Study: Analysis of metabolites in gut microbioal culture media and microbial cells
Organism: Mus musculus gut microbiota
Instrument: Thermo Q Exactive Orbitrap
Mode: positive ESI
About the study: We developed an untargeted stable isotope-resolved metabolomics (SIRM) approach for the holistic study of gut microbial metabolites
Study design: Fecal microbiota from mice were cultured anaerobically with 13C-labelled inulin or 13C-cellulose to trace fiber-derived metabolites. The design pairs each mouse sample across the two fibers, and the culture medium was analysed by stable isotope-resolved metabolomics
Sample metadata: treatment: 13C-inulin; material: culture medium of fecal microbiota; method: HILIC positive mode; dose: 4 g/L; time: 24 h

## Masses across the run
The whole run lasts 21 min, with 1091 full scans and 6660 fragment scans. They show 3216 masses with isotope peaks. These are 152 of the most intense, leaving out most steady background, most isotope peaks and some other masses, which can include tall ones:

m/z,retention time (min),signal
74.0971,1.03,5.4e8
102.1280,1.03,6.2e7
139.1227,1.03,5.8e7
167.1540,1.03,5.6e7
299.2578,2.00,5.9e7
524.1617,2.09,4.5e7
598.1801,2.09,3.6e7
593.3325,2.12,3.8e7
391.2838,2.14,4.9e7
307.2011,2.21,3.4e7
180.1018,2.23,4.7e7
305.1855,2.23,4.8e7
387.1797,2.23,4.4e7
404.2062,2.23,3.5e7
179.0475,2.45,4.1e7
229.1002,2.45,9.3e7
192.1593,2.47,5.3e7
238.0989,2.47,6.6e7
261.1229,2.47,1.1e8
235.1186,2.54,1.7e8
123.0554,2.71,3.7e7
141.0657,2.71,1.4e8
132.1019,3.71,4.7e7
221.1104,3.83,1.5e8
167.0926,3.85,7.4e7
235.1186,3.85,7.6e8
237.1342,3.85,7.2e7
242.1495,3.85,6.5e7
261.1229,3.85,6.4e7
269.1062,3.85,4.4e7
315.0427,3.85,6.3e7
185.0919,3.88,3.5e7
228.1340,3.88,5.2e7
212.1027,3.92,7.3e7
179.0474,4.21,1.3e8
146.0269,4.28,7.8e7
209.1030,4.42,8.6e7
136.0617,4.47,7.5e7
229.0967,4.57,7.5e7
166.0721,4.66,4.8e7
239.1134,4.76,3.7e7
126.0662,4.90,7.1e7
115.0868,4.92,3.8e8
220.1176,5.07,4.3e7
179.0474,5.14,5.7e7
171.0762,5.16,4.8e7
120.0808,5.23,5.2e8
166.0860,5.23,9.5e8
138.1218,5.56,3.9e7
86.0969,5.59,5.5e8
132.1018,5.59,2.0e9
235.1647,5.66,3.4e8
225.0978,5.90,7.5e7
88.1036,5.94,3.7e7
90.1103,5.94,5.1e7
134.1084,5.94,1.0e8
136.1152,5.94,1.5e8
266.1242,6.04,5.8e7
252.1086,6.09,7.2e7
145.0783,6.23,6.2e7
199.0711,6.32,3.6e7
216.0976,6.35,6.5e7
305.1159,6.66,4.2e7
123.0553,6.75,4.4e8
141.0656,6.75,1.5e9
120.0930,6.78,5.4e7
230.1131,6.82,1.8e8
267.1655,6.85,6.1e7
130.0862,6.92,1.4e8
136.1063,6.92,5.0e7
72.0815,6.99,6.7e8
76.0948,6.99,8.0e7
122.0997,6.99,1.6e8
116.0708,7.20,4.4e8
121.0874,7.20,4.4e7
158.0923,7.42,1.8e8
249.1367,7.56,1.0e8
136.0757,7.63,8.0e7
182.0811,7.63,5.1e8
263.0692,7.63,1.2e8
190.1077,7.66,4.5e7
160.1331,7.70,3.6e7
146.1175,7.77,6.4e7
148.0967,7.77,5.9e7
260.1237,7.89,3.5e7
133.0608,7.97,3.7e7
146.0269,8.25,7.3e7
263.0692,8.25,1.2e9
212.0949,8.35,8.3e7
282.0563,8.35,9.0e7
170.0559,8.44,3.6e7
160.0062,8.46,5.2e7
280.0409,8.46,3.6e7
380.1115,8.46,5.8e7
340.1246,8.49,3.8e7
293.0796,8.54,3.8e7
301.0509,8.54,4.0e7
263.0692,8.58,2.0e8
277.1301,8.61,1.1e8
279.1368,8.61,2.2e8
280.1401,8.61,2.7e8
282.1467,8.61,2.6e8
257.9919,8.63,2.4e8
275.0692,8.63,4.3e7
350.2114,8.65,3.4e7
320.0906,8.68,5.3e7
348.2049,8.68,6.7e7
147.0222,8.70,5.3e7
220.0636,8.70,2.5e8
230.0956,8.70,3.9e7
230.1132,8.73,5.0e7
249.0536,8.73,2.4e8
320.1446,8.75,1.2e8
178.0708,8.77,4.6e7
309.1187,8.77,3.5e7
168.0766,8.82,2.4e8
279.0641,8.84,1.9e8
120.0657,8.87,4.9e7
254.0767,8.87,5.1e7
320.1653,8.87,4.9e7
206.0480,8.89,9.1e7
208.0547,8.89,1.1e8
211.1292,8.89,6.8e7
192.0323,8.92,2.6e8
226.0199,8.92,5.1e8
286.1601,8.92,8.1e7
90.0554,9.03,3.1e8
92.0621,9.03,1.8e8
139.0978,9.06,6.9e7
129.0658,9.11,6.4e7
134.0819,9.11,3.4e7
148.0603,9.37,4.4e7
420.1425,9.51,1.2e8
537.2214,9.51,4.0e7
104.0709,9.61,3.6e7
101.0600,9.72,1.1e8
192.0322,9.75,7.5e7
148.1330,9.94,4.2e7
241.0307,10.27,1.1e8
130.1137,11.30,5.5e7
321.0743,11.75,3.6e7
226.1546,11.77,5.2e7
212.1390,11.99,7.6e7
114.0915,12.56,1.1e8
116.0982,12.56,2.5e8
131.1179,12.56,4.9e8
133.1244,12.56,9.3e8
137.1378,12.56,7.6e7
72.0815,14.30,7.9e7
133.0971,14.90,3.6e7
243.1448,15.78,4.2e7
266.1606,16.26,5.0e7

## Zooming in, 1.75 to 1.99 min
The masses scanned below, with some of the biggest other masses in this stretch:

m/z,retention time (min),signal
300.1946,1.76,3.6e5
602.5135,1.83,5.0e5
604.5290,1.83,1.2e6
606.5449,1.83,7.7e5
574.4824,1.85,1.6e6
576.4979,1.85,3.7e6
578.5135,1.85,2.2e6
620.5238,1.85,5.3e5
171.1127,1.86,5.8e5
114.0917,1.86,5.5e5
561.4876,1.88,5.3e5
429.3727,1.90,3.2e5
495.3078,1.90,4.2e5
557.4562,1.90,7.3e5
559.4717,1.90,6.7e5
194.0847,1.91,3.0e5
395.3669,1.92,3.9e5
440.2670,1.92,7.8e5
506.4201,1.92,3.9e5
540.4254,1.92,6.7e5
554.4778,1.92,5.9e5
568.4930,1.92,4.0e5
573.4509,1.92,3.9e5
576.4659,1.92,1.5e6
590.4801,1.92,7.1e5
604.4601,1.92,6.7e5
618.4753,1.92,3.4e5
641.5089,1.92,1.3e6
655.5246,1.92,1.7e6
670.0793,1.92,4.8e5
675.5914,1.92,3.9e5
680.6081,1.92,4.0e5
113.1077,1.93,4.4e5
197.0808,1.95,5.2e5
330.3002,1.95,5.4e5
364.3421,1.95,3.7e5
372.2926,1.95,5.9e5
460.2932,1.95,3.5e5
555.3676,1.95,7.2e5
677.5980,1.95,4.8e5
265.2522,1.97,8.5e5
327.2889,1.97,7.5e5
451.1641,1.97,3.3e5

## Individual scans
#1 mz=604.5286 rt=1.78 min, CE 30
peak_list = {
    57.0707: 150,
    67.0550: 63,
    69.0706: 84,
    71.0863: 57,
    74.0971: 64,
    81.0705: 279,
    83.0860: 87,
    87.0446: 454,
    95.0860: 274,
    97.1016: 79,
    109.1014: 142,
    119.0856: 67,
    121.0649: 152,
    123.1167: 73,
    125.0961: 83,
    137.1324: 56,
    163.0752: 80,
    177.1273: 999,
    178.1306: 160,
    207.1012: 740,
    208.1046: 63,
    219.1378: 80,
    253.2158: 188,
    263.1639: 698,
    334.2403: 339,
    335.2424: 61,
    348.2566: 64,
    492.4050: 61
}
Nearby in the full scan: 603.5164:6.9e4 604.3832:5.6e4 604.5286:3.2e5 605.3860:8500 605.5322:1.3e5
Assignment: Ranked ion formulas (unconfirmed): C38H70NO4+ 0.85. Assuming C38H70NO4+: peaks explained: 492.4050 C30H54NO4+, 263.1639 C16H23O3+, 253.2158 C16H29O2+, 219.1378 C14H19O2+, 207.1012 C12H15O3+, 177.1273 C12H17O+, 163.0752 C10H11O2+, 137.1324 C10H17+, 125.0961 C8H13O+, 123.1167 C9H15+, 121.0649 C8H9O+, 119.0856 C9H11+, 109.1014 C8H13+, 97.1016 C7H13+, 95.0860 C7H11+, 87.0446 C4H7O2+, 83.0860 C6H11+, 81.0705 C6H9+, 71.0863 C5H11+, 69.0706 C5H9+, 67.0550 C5H7+, 57.0707 C4H9+. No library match.

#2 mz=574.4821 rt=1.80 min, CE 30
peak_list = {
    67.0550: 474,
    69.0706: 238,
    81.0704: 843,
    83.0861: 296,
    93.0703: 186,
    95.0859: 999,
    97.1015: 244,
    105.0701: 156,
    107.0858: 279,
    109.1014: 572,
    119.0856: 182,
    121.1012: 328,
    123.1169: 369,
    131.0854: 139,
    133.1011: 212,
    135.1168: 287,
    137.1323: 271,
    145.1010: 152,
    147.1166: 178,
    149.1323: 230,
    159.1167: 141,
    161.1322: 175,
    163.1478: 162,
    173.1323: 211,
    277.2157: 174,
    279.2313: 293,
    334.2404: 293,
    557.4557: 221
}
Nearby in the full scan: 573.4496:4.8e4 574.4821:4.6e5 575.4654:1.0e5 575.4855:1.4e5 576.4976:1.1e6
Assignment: Ion C36H64NO4+, likely [M+NH4]+ of C36H60O4; structure open.
Ranked candidates for C36H60O4 [M+NH4]+: CCC=CCC=CCC=CCCCCCCCC(=O)OC(C=CCC=CCCCCC)CCCCCCC(=O)O (0.11) | CCC=CCC=CCC=CCCCCCCCC(=O)OC(C=CC=CCCCCCCCC(=O)O)CCCCC (in silico) (0.04) | CCC=CCC=CCC=CCCCCCCCC(=O)OC(C)CCCC=CCC=CCCCCCCCC(=O)O (0.03) | CCC=CCC=CCC=CCCCCCCCC(=O)OC(CCCCC=CCC=CCCCCC)CCC(=O)O (0.03) | other (0.79)
Peak assignments: m/z 557.4557 C36H61O4+ | m/z 279.2313 C18H31O2+ | m/z 277.2157 C18H29O2+ | m/z 173.1323 C13H17+ | m/z 163.1478 C12H19+ | m/z 161.1322 C12H17+ | m/z 159.1167 C12H15+ | m/z 149.1323 C11H17+ | m/z 147.1166 C11H15+ | m/z 145.1010 C11H13+ | m/z 137.1323 C10H17+ | m/z 135.1168 C10H15+ | m/z 133.1011 C10H13+ | m/z 131.0854 C10H11+ | m/z 123.1169 C9H15+ | m/z 121.1012 C9H13+ | m/z 119.0856 C9H11+ | m/z 109.1014 C8H13+ | m/z 107.0858 C8H11+ | m/z 105.0701 C8H9+ | m/z 97.1015 C7H13+ | m/z 95.0859 C7H11+ | m/z 93.0703 C7H9+ | m/z 83.0861 C6H11+ | m/z 81.0704 C6H9+ | m/z 69.0706 C5H9+ | m/z 67.0550 C5H7+

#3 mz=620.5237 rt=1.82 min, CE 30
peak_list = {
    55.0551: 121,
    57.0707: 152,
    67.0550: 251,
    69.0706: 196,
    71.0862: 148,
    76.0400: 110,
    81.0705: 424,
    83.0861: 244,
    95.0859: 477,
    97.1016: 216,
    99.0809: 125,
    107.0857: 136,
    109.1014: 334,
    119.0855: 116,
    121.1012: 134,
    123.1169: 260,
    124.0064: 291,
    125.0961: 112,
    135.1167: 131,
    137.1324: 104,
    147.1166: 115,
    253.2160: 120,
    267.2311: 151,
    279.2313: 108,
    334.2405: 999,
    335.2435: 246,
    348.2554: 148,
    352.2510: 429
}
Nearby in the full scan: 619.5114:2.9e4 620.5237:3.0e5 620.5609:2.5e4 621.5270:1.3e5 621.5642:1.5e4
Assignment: Small ions: 147.1166 C11H15+, 137.1324 C10H17+, 135.1167 C10H15+, 125.0961 C8H13O+, 123.1169 C9H15+, 121.1012 C9H13+, 119.0855 C9H11+, 109.1014 C8H13+, 107.0857 C8H11+, 99.0809 C6H11O+, 97.1016 C7H13+, 95.0859 C7H11+, 83.0861 C6H11+, 81.0705 C6H9+, 76.0400 C2H6NO2+, 71.0862 C5H11+, 69.0706 C5H9+. No formula scored well. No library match.

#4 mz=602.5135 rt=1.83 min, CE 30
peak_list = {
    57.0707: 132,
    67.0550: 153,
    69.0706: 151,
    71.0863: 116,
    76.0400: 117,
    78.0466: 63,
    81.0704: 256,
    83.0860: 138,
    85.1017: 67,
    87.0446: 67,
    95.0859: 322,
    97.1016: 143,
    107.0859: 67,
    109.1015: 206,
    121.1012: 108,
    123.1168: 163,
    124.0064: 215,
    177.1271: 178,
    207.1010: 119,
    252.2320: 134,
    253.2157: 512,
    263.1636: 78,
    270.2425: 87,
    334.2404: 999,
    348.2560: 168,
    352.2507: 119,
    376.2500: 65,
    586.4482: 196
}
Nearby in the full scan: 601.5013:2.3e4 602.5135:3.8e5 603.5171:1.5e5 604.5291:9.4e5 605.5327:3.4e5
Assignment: Ion formula C38H68NO4+; adduct and structure open. Another ion of the same compound would help confirm this.
Peak assignments: m/z 376.2500 C22H34NO4+ | m/z 270.2425 C16H32NO2+ | m/z 263.1636 C16H23O3+ | m/z 253.2157 C16H29O2+ | m/z 252.2320 C16H30NO+ | m/z 207.1010 C12H15O3+ | m/z 177.1271 C12H17O+ | m/z 123.1168 C9H15+ | m/z 121.1012 C9H13+ | m/z 109.1015 C8H13+ | m/z 107.0859 C8H11+ | m/z 97.1016 C7H13+ | m/z 95.0859 C7H11+ | m/z 87.0446 C4H7O2+ | m/z 85.1017 C6H13+ | m/z 83.0860 C6H11+ | m/z 81.0704 C6H9+ | m/z 76.0400 C2H6NO2+ | m/z 71.0863 C5H11+ | m/z 69.0706 C5H9+ | m/z 67.0550 C5H7+ | m/z 57.0707 C4H9+

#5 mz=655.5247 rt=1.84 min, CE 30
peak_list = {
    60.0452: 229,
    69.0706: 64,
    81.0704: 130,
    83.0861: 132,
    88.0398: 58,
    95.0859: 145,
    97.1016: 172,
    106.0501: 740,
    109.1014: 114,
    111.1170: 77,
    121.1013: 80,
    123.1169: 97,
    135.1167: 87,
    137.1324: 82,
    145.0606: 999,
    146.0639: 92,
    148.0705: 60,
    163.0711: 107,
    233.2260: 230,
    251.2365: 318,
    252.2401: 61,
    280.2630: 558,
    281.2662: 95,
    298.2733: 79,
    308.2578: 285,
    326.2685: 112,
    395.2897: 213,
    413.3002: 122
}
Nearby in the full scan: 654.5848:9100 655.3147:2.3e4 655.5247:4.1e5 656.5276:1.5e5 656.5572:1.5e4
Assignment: Ion C37H71N2O7+, likely [M+H]+ of C37H70N2O7; structure open.
Peak assignments: m/z 413.3002 C22H41N2O5+ | m/z 395.2897 C22H39N2O4+ | m/z 326.2685 C19H36NO3+ | m/z 308.2578 C19H34NO2+ | m/z 280.2630 C18H34NO+ | m/z 251.2365 C17H31O+ | m/z 233.2260 C17H29+ | m/z 163.0711 C5H11N2O4+ | m/z 145.0606 C5H9N2O3+ | m/z 137.1324 C10H17+ | m/z 135.1167 C10H15+ | m/z 123.1169 C9H15+ | m/z 121.1013 C9H13+ | m/z 111.1170 C8H15+ | m/z 109.1014 C8H13+ | m/z 106.0501 C3H8NO3+ | m/z 97.1016 C7H13+ | m/z 95.0859 C7H11+ | m/z 88.0398 C3H6NO2+ | m/z 83.0861 C6H11+ | m/z 81.0704 C6H9+ | m/z 69.0706 C5H9+ | m/z 60.0452 C2H6NO+

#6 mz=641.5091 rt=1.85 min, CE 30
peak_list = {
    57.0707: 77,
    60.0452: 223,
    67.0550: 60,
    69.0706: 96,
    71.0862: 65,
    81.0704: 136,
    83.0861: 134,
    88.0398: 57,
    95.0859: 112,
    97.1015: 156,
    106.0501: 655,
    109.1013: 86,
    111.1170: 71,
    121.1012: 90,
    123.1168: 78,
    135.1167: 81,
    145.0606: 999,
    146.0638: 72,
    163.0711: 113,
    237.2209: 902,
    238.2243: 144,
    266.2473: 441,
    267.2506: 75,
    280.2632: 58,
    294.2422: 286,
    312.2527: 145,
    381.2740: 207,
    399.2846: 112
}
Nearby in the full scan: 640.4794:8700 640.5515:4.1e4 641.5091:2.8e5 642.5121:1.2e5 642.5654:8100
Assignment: Ion C36H69N2O7+, likely [M+H]+ of C36H68N2O7; structure open. Class: Carboxylic acids and derivatives.
Ranked candidates for C36H68N2O7 [M+H]+: CC(C)CCCCCCCCCCCC(=O)OC(CCCCCCCCCCC(C)C)CC(=O)NCC(=O)NC(CO)C(=O)O (0.10) | Topostin D (D640), CCCCCCCCCCCCCC(CC(=O)NCC(=O)NC(CO)C(=O)O)OC(=O)CCCCCCCCCCCC(C)C (0.08) | other (0.82)
Peak assignments: m/z 399.2846 C21H39N2O5+ | m/z 381.2740 C21H37N2O4+ | m/z 312.2527 C18H34NO3+ | m/z 294.2422 C18H32NO2+ | m/z 280.2632 C18H34NO+ | m/z 266.2473 C17H32NO+ | m/z 237.2209 C16H29O+ | m/z 163.0711 C5H11N2O4+ | m/z 145.0606 C5H9N2O3+ | m/z 135.1167 C10H15+ | m/z 123.1168 C9H15+ | m/z 121.1012 C9H13+ | m/z 111.1170 C8H15+ | m/z 109.1013 C8H13+ | m/z 106.0501 C3H8NO3+ | m/z 97.1015 C7H13+ | m/z 95.0859 C7H11+ | m/z 88.0398 C3H6NO2+ | m/z 83.0861 C6H11+ | m/z 81.0704 C6H9+ | m/z 71.0862 C5H11+ | m/z 69.0706 C5H9+ | m/z 67.0550 C5H7+ | m/z 60.0452 C2H6NO+ | m/z 57.0707 C4H9+

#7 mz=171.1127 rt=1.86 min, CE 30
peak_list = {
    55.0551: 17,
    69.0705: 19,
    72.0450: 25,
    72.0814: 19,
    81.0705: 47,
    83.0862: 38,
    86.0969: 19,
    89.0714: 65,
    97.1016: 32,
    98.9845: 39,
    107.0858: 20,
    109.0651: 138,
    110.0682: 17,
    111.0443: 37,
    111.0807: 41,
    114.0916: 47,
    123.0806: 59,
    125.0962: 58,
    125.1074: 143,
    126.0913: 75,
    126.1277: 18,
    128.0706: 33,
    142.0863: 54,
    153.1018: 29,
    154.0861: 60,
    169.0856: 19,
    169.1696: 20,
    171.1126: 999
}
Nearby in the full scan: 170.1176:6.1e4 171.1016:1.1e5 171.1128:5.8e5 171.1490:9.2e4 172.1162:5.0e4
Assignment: Ion formula C8H15N2O2+; adduct and structure open.
Peak assignments: m/z 171.1126 C8H15N2O2+ (precursor) | m/z 154.0861 C8H12NO2+ | m/z 153.1018 C8H13N2O+ | m/z 142.0863 C7H12NO2+ | m/z 128.0706 C6H10NO2+ | m/z 126.0913 C7H12NO+ | m/z 125.1074 C7H13N2+ | m/z 114.0916 C6H12NO+ | m/z 111.0807 C7H11O+ | m/z 111.0443 C6H7O2+ | m/z 109.0651 C7H9O+ | m/z 97.1016 C7H13+ | m/z 89.0714 C3H9N2O+ | m/z 86.0969 C5H12N+ | m/z 83.0862 C6H11+ | m/z 81.0705 C6H9+ | m/z 72.0814 C4H10N+ | m/z 72.0450 C3H6NO+ | m/z 69.0705 C5H9+ | m/z 55.0551 C4H7+

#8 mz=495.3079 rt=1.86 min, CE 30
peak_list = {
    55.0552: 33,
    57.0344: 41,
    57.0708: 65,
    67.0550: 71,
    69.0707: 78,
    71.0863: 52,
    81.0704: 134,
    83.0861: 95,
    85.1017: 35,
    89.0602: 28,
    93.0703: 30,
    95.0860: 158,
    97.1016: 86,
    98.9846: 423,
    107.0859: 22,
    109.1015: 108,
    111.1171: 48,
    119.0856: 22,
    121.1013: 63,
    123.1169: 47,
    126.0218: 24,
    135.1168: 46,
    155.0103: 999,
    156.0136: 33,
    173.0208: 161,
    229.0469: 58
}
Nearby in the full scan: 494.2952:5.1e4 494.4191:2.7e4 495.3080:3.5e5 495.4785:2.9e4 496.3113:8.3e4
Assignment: Ion C24H48O8P+, likely [M+H]+ of C24H47O8P; structure open. Class: Glycerophospholipids.
Peak assignments: m/z 229.0469 C6H14O7P+ | m/z 173.0208 C3H10O6P+ | m/z 155.0103 C3H8O5P+ | m/z 135.1168 C10H15+ | m/z 123.1169 C9H15+ | m/z 121.1013 C9H13+ | m/z 111.1171 C8H15+ | m/z 109.1015 C8H13+ | m/z 98.9846 H4O4P+ | m/z 97.1016 C7H13+ | m/z 95.0860 C7H11+ | m/z 83.0861 C6H11+ | m/z 81.0704 C6H9+ | m/z 71.0863 C5H11+ | m/z 69.0707 C5H9+ | m/z 67.0550 C5H7+ | m/z 57.0708 C4H9+ | m/z 57.0344 C3H5O+

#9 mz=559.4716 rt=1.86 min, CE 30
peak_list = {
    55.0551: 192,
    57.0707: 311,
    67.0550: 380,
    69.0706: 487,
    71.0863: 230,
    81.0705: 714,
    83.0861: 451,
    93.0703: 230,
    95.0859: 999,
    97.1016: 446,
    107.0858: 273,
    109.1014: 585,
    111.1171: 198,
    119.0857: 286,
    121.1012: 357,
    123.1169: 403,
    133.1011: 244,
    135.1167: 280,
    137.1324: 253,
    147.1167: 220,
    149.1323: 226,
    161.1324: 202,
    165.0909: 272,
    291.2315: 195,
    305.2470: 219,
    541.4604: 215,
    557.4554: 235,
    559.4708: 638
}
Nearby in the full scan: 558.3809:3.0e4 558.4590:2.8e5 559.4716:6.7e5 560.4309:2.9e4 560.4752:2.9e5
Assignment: Ion formula probably C36H63O4+.
Peak assignments: m/z 559.4708 C36H63O4+ (precursor) | m/z 541.4604 C36H61O3+ | m/z 305.2470 C20H33O2+ | m/z 291.2315 C19H31O2+ | m/z 165.0909 C10H13O2+ | m/z 161.1324 C12H17+ | m/z 149.1323 C11H17+ | m/z 147.1167 C11H15+ | m/z 137.1324 C10H17+ | m/z 135.1167 C10H15+ | m/z 133.1011 C10H13+ | m/z 123.1169 C9H15+ | m/z 121.1012 C9H13+ | m/z 119.0857 C9H11+ | m/z 111.1171 C8H15+ | m/z 109.1014 C8H13+ | m/z 107.0858 C8H11+ | m/z 97.1016 C7H13+ | m/z 95.0859 C7H11+ | m/z 93.0703 C7H9+ | m/z 83.0861 C6H11+ | m/z 81.0705 C6H9+ | m/z 71.0863 C5H11+ | m/z 69.0706 C5H9+ | m/z 67.0550 C5H7+ | m/z 57.0707 C4H9+ | m/z 55.0551 C4H7+

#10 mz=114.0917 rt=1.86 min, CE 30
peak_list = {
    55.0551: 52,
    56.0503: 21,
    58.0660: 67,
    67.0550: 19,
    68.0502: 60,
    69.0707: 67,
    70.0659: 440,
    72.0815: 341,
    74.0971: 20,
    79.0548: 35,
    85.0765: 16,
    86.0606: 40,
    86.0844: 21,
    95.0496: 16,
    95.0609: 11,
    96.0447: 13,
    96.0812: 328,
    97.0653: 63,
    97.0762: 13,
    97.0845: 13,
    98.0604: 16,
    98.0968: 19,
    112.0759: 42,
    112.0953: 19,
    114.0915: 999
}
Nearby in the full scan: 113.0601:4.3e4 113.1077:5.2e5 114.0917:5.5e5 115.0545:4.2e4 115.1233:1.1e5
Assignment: Ion formula C6H12NO+; adduct and structure open.
Peak assignments: m/z 114.0915 C6H12NO+ (precursor) | m/z 97.0653 C6H9O+ | m/z 96.0812 C6H10N+ | m/z 86.0606 C4H8NO+ | m/z 79.0548 C6H7+ | m/z 72.0815 C4H10N+ | m/z 70.0659 C4H8N+ | m/z 69.0707 C5H9+ | m/z 68.0502 C4H6N+ | m/z 67.0550 C5H7+ | m/z 58.0660 C3H8N+ | m/z 56.0503 C3H6N+ | m/z 55.0551 C4H7+

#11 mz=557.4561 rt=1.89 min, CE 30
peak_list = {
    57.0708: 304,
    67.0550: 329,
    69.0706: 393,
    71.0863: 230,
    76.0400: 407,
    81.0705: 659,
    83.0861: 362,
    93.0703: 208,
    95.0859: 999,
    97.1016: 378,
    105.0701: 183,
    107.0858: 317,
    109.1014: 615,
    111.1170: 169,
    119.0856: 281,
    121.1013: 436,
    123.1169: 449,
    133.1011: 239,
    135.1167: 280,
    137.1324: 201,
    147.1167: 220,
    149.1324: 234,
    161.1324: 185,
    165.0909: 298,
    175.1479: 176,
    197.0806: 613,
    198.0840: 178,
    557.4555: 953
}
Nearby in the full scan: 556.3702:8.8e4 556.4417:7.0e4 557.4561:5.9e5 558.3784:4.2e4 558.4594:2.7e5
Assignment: Elutes with scan 2, and the two masses fit one molecule, C36H60O4, as [M+NH4]+ there and [M+H]+ here. So this ion is probably C36H61O4+.
Peak assignments: m/z 557.4555 C36H61O4+ (precursor) | m/z 197.0806 C10H13O4+ | m/z 175.1479 C13H19+ | m/z 165.0909 C10H13O2+ | m/z 161.1324 C12H17+ | m/z 149.1324 C11H17+ | m/z 147.1167 C11H15+ | m/z 137.1324 C10H17+ | m/z 135.1167 C10H15+ | m/z 133.1011 C10H13+ | m/z 123.1169 C9H15+ | m/z 121.1013 C9H13+ | m/z 119.0856 C9H11+ | m/z 111.1170 C8H15+ | m/z 109.1014 C8H13+ | m/z 107.0858 C8H11+ | m/z 105.0701 C8H9+ | m/z 97.1016 C7H13+ | m/z 95.0859 C7H11+ | m/z 93.0703 C7H9+ | m/z 83.0861 C6H11+ | m/z 81.0705 C6H9+ | m/z 71.0863 C5H11+ | m/z 69.0706 C5H9+ | m/z 67.0550 C5H7+ | m/z 57.0708 C4H9+

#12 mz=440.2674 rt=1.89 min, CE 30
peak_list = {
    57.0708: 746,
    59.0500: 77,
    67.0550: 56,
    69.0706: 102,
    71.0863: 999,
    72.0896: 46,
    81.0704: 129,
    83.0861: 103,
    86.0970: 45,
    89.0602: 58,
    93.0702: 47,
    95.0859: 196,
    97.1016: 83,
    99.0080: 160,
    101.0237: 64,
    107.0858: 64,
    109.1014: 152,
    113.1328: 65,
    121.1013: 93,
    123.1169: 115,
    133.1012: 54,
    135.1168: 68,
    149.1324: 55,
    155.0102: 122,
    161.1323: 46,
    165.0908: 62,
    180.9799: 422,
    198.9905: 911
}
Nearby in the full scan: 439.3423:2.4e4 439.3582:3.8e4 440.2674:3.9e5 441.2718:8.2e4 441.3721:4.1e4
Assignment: Tentatively Docusate, CCCCC(CC)COC(=O)CC(C(=O)OCC(CC)CCCC)S(=O)(=O)O (C20H38O7S, [M+NH4]+).
Ranked candidates for C20H38O7S [M+NH4]+: Docusate, CCCCC(CC)COC(=O)CC(C(=O)OCC(CC)CCCC)S(=O)(=O)O (0.55) | 1,4-di(octan-3-yloxy)-1,4-dioxobutane-2-sulfonic acid, CCCCCC(CC)OC(=O)CC(C(=O)OC(CC)CCCCC)S(=O)(=O)O (0.12) | 1,4-di(octan-2-yloxy)-1,4-dioxobutane-2-sulfonic acid, CCCCCCC(C)OC(=O)CC(C(=O)OC(C)CCCCCC)S(=O)(=O)O (0.06) | 1,4-bis(6-methylheptoxy)-1,4-dioxobutane-2-sulfonic acid, CC(C)CCCCCOC(=O)CC(C(=O)OCCCCCC(C)C)S(=O)(=O)O (0.04) | CC(COC(=O)CC(C(=O)OCC(C)CC(C)(C)C)S(=O)(=O)O)CC(C)(C)C (0.04) | other (0.19)
Peak assignments: m/z 198.9905 C4H7O7S+ | m/z 180.9799 C4H5O6S+ | m/z 165.0908 C10H13O2+ | m/z 161.1323 C12H17+ | m/z 149.1324 C11H17+ | m/z 135.1168 C10H15+ | m/z 133.1012 C10H13+ | m/z 123.1169 C9H15+ | m/z 121.1013 C9H13+ | m/z 113.1328 C8H17+ | m/z 109.1014 C8H13+ | m/z 107.0858 C8H11+ | m/z 101.0237 C4H5O3+ | m/z 99.0080 C4H3O3+ | m/z 97.1016 C7H13+ | m/z 95.0859 C7H11+ | m/z 93.0702 C7H9+ | m/z 89.0602 C4H9O2+ | m/z 83.0861 C6H11+ | m/z 81.0704 C6H9+ | m/z 71.0863 C5H11+ | m/z 69.0706 C5H9+ | m/z 67.0550 C5H7+ | m/z 59.0500 C3H7O+ | m/z 57.0708 C4H9+

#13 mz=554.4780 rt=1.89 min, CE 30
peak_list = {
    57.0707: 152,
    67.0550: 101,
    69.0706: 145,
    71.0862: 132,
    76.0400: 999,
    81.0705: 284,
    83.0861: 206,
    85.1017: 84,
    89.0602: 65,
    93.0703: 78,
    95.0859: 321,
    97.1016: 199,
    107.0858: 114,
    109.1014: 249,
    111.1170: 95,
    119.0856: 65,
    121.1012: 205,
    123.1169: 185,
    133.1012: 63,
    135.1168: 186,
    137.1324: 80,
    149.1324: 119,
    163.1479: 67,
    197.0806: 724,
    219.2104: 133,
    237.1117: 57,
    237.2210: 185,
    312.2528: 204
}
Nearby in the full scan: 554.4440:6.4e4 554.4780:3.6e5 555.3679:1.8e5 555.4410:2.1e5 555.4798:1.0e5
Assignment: Ion formula C33H64NO5+; adduct and structure open. Class: Carboxylic acids and derivatives.
Peak assignments: m/z 312.2528 C18H34NO3+ | m/z 237.2210 C16H29O+ | m/z 237.1117 C13H17O4+ | m/z 219.2104 C16H27+ | m/z 197.0806 C10H13O4+ | m/z 163.1479 C12H19+ | m/z 149.1324 C11H17+ | m/z 137.1324 C10H17+ | m/z 135.1168 C10H15+ | m/z 133.1012 C10H13+ | m/z 123.1169 C9H15+ | m/z 121.1012 C9H13+ | m/z 119.0856 C9H11+ | m/z 111.1170 C8H15+ | m/z 109.1014 C8H13+ | m/z 107.0858 C8H11+ | m/z 97.1016 C7H13+ | m/z 95.0859 C7H11+ | m/z 93.0703 C7H9+ | m/z 85.1017 C6H13+ | m/z 83.0861 C6H11+ | m/z 81.0705 C6H9+ | m/z 76.0400 C2H6NO2+ | m/z 71.0862 C5H11+ | m/z 69.0706 C5H9+ | m/z 67.0550 C5H7+ | m/z 57.0707 C4H9+

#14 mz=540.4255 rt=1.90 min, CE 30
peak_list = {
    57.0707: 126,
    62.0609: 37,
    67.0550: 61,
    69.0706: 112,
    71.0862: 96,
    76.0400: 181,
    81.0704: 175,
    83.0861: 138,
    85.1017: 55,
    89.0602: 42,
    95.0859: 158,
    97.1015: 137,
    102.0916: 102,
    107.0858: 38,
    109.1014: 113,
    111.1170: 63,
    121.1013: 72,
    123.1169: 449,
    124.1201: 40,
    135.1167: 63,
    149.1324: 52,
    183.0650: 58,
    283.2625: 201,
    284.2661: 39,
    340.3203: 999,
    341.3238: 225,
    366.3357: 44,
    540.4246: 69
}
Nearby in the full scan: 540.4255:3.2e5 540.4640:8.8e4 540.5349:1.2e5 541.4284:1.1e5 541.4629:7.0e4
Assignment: Ion formula probably C31H58NO6+. This spectrum alone may not be enough to confirm it.
Peak assignments: m/z 540.4246 C31H58NO6+ (precursor) | m/z 366.3357 C23H44NO2+ | m/z 340.3203 C21H42NO2+ | m/z 283.2625 C18H35O2+ | m/z 183.0650 C9H11O4+ | m/z 149.1324 C11H17+ | m/z 135.1167 C10H15+ | m/z 123.1169 C9H15+ | m/z 121.1013 C9H13+ | m/z 111.1170 C8H15+ | m/z 109.1014 C8H13+ | m/z 102.0916 C5H12NO+ | m/z 97.1015 C7H13+ | m/z 95.0859 C7H11+ | m/z 85.1017 C6H13+ | m/z 83.0861 C6H11+ | m/z 81.0704 C6H9+ | m/z 76.0400 C2H6NO2+ | m/z 71.0862 C5H11+ | m/z 69.0706 C5H9+ | m/z 67.0550 C5H7+ | m/z 57.0707 C4H9+

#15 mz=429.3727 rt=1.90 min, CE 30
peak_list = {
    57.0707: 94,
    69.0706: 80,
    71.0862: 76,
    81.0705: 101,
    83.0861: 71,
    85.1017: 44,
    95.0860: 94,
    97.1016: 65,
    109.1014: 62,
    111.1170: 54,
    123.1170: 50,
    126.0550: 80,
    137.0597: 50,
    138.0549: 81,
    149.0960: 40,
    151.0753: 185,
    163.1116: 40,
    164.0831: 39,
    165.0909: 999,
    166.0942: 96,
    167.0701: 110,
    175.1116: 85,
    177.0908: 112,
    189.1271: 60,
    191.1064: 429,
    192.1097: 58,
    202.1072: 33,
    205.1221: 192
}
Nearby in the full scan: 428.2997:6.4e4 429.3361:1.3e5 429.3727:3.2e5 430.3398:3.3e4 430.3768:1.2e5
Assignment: Ion formula C29H49O2+; adduct and structure open. Class: Prenol lipids.
Peak assignments: m/z 205.1221 C13H17O2+ | m/z 191.1064 C12H15O2+ | m/z 189.1271 C13H17O+ | m/z 177.0908 C11H13O2+ | m/z 175.1116 C12H15O+ | m/z 165.0909 C10H13O2+ | m/z 151.0753 C9H11O2+ | m/z 149.0960 C10H13O+ | m/z 137.0597 C8H9O2+ | m/z 123.1170 C9H15+ | m/z 111.1170 C8H15+ | m/z 109.1014 C8H13+ | m/z 97.1016 C7H13+ | m/z 95.0860 C7H11+ | m/z 85.1017 C6H13+ | m/z 83.0861 C6H11+ | m/z 81.0705 C6H9+ | m/z 71.0862 C5H11+ | m/z 69.0706 C5H9+ | m/z 57.0707 C4H9+

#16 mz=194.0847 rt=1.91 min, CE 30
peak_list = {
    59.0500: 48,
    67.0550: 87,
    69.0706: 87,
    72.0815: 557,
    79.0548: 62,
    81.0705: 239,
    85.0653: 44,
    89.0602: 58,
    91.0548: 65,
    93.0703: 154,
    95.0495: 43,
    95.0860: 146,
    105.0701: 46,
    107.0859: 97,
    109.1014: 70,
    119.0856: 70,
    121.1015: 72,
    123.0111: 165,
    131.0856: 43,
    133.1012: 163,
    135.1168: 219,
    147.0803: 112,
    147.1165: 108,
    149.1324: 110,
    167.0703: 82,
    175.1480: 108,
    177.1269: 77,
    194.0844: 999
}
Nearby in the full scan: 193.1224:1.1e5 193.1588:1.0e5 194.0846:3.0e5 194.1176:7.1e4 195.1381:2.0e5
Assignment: Ion formula C7H16NO3S+; adduct and structure open. Class: Organic sulfonic acids and derivatives. This scan alone may not settle the call.
Ranked candidates: C=C[N+](C)(C)CCCS(=O)(=O)O as [M]+ (in silico) (0.12) | 3-[2-hydroxypropyl(methyl)amino]propane-1-sulfonic acid, CC(O)CN(C)CCCS(=O)(=O)O as [M+H-H2O]+ (0.06) | C[N+](C)(CCO)CCCS(=O)(=O)[O-] as [M+H-H2O]+ (0.05) | other (0.77)
Peak assignments: m/z 194.0844 C7H16NO3S+ (precursor) | m/z 123.0111 C3H7O3S+ | m/z 95.0860 C7H11+ | m/z 95.0495 C6H7O+ | m/z 93.0703 C7H9+ | m/z 91.0548 C7H7+ | m/z 89.0602 C4H9O2+ | m/z 85.0653 C5H9O+ | m/z 81.0705 C6H9+ | m/z 79.0548 C6H7+ | m/z 72.0815 C4H10N+ | m/z 69.0706 C5H9+ | m/z 67.0550 C5H7+ | m/z 59.0500 C3H7O+

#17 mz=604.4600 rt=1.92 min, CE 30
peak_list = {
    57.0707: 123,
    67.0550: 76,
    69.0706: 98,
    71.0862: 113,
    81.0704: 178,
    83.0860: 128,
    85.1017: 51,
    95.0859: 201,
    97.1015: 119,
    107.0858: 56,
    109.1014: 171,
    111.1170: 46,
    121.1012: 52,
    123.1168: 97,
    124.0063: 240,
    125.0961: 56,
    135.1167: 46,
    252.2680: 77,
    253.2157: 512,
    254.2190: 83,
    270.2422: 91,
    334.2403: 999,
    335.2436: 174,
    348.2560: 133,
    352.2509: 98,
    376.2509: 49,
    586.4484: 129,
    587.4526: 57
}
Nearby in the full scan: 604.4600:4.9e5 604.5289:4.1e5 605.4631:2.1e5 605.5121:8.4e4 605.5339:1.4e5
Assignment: Ion C33H66NO6S+, likely [M+H]+ of C33H65NO6S; structure open. Class: Fatty Acyls. The spectrum may be mixed.
Peak assignments: m/z 376.2509 C19H38NO4S+ | m/z 352.2509 C17H38NO4S+ | m/z 348.2560 C18H38NO3S+ | m/z 334.2403 C17H36NO3S+ | m/z 270.2422 C16H32NO2+ | m/z 253.2157 C16H29O2+ | m/z 252.2680 C17H34N+ | m/z 135.1167 C10H15+ | m/z 125.0961 C8H13O+ | m/z 124.0063 C2H6NO3S+ | m/z 123.1168 C9H15+ | m/z 121.1012 C9H13+ | m/z 111.1170 C8H15+ | m/z 109.1014 C8H13+ | m/z 107.0858 C8H11+ | m/z 97.1015 C7H13+ | m/z 95.0859 C7H11+ | m/z 85.1017 C6H13+ | m/z 83.0860 C6H11+ | m/z 81.0704 C6H9+ | m/z 71.0862 C5H11+ | m/z 69.0706 C5H9+ | m/z 67.0550 C5H7+ | m/z 57.0707 C4H9+

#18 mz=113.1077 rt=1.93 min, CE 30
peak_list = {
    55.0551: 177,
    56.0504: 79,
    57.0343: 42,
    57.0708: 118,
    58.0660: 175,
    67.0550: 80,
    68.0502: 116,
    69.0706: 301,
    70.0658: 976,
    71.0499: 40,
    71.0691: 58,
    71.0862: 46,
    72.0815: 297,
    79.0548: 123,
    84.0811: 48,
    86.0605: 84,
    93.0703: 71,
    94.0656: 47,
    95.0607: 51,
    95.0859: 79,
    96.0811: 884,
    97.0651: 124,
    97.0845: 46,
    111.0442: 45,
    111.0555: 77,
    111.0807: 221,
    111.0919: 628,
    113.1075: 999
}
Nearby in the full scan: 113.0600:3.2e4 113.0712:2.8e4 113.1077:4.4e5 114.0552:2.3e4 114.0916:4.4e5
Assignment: Ion formula C6H13N2+; adduct and structure open.
Peak assignments: m/z 113.1075 C6H13N2+ (precursor) | m/z 96.0811 C6H10N+ | m/z 84.0811 C5H10N+ | m/z 72.0815 C4H10N+ | m/z 71.0862 C5H11+ | m/z 70.0658 C4H8N+ | m/z 69.0706 C5H9+ | m/z 68.0502 C4H6N+ | m/z 67.0550 C5H7+ | m/z 58.0660 C3H8N+ | m/z 57.0708 C4H9+ | m/z 56.0504 C3H6N+ | m/z 55.0551 C4H7+

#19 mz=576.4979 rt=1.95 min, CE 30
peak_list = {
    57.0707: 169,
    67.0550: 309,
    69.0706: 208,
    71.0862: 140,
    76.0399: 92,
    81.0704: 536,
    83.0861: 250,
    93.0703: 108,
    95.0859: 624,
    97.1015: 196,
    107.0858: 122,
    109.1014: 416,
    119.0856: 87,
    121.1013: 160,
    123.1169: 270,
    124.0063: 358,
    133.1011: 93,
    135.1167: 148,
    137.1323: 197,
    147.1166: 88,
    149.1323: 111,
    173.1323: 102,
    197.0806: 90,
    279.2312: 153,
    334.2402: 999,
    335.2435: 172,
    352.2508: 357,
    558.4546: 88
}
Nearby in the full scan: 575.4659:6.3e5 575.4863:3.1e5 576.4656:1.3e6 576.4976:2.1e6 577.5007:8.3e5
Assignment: Ion C36H66NO4+, likely [M+NH4]+ of C36H62O4; structure open.
Peak assignments: m/z 279.2312 C18H31O2+ | m/z 197.0806 C10H13O4+ | m/z 173.1323 C13H17+ | m/z 149.1323 C11H17+ | m/z 147.1166 C11H15+ | m/z 137.1323 C10H17+ | m/z 135.1167 C10H15+ | m/z 133.1011 C10H13+ | m/z 123.1169 C9H15+ | m/z 121.1013 C9H13+ | m/z 119.0856 C9H11+ | m/z 109.1014 C8H13+ | m/z 107.0858 C8H11+ | m/z 97.1015 C7H13+ | m/z 95.0859 C7H11+ | m/z 93.0703 C7H9+ | m/z 83.0861 C6H11+ | m/z 81.0704 C6H9+ | m/z 71.0862 C5H11+ | m/z 69.0706 C5H9+ | m/z 67.0550 C5H7+ | m/z 57.0707 C4H9+

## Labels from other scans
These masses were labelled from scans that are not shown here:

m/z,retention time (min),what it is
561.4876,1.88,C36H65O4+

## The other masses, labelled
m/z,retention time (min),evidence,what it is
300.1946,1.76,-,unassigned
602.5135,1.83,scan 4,probably C38H68NO4+
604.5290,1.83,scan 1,unassigned
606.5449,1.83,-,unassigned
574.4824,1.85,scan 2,probably C36H60O4 [M+NH4]+
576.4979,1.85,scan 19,probably C36H62O4 [M+NH4]+
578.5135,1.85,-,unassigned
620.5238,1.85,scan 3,unassigned
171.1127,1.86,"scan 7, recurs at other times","C8H15N2O2+ (perhaps background, or a peak's tail)"
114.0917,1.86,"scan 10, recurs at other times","C6H12NO+ (perhaps background, or a peak's tail)"
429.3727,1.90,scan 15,C29H49O2+
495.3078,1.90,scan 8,probably C24H47O8P [M+H]+
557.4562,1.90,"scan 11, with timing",probably [M+H]+ of the molecule that gives 574.4824 (C36H60O4)
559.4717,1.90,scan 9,tentatively C36H63O4+
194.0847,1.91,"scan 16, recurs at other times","probably C7H16NO3S+ (perhaps background, or a peak's tail)"
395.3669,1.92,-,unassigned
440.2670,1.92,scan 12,"tentatively Docusate, C20H38O7S [M+NH4]+, usually a lab contaminant"
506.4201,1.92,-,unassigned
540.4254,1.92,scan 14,tentatively C31H58NO6+
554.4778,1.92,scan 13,C33H64NO5+
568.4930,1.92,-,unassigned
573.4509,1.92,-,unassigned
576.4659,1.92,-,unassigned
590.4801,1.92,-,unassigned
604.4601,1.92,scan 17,probably C33H65NO6S [M+H]+ (the spectrum may be mixed)
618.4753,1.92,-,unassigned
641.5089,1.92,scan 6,probably C36H68N2O7 [M+H]+
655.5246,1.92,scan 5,probably C37H70N2O7 [M+H]+
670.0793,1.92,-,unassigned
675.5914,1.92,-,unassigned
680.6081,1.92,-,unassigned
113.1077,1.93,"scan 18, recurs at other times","C6H13N2+ (perhaps background, or a peak's tail)"
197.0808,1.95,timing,probably an in-source fragment of the molecule that gives 554.4778 (C33H64NO5+)
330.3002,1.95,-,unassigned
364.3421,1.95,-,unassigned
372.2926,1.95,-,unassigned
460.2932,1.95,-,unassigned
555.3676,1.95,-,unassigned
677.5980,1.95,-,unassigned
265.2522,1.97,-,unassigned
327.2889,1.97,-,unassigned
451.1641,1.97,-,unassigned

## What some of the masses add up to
- At 1.85 min, 2 masses probably come from one molecule, C36H60O4: 574.4824 [M+NH4]+ and 557.4562 [M+H]+.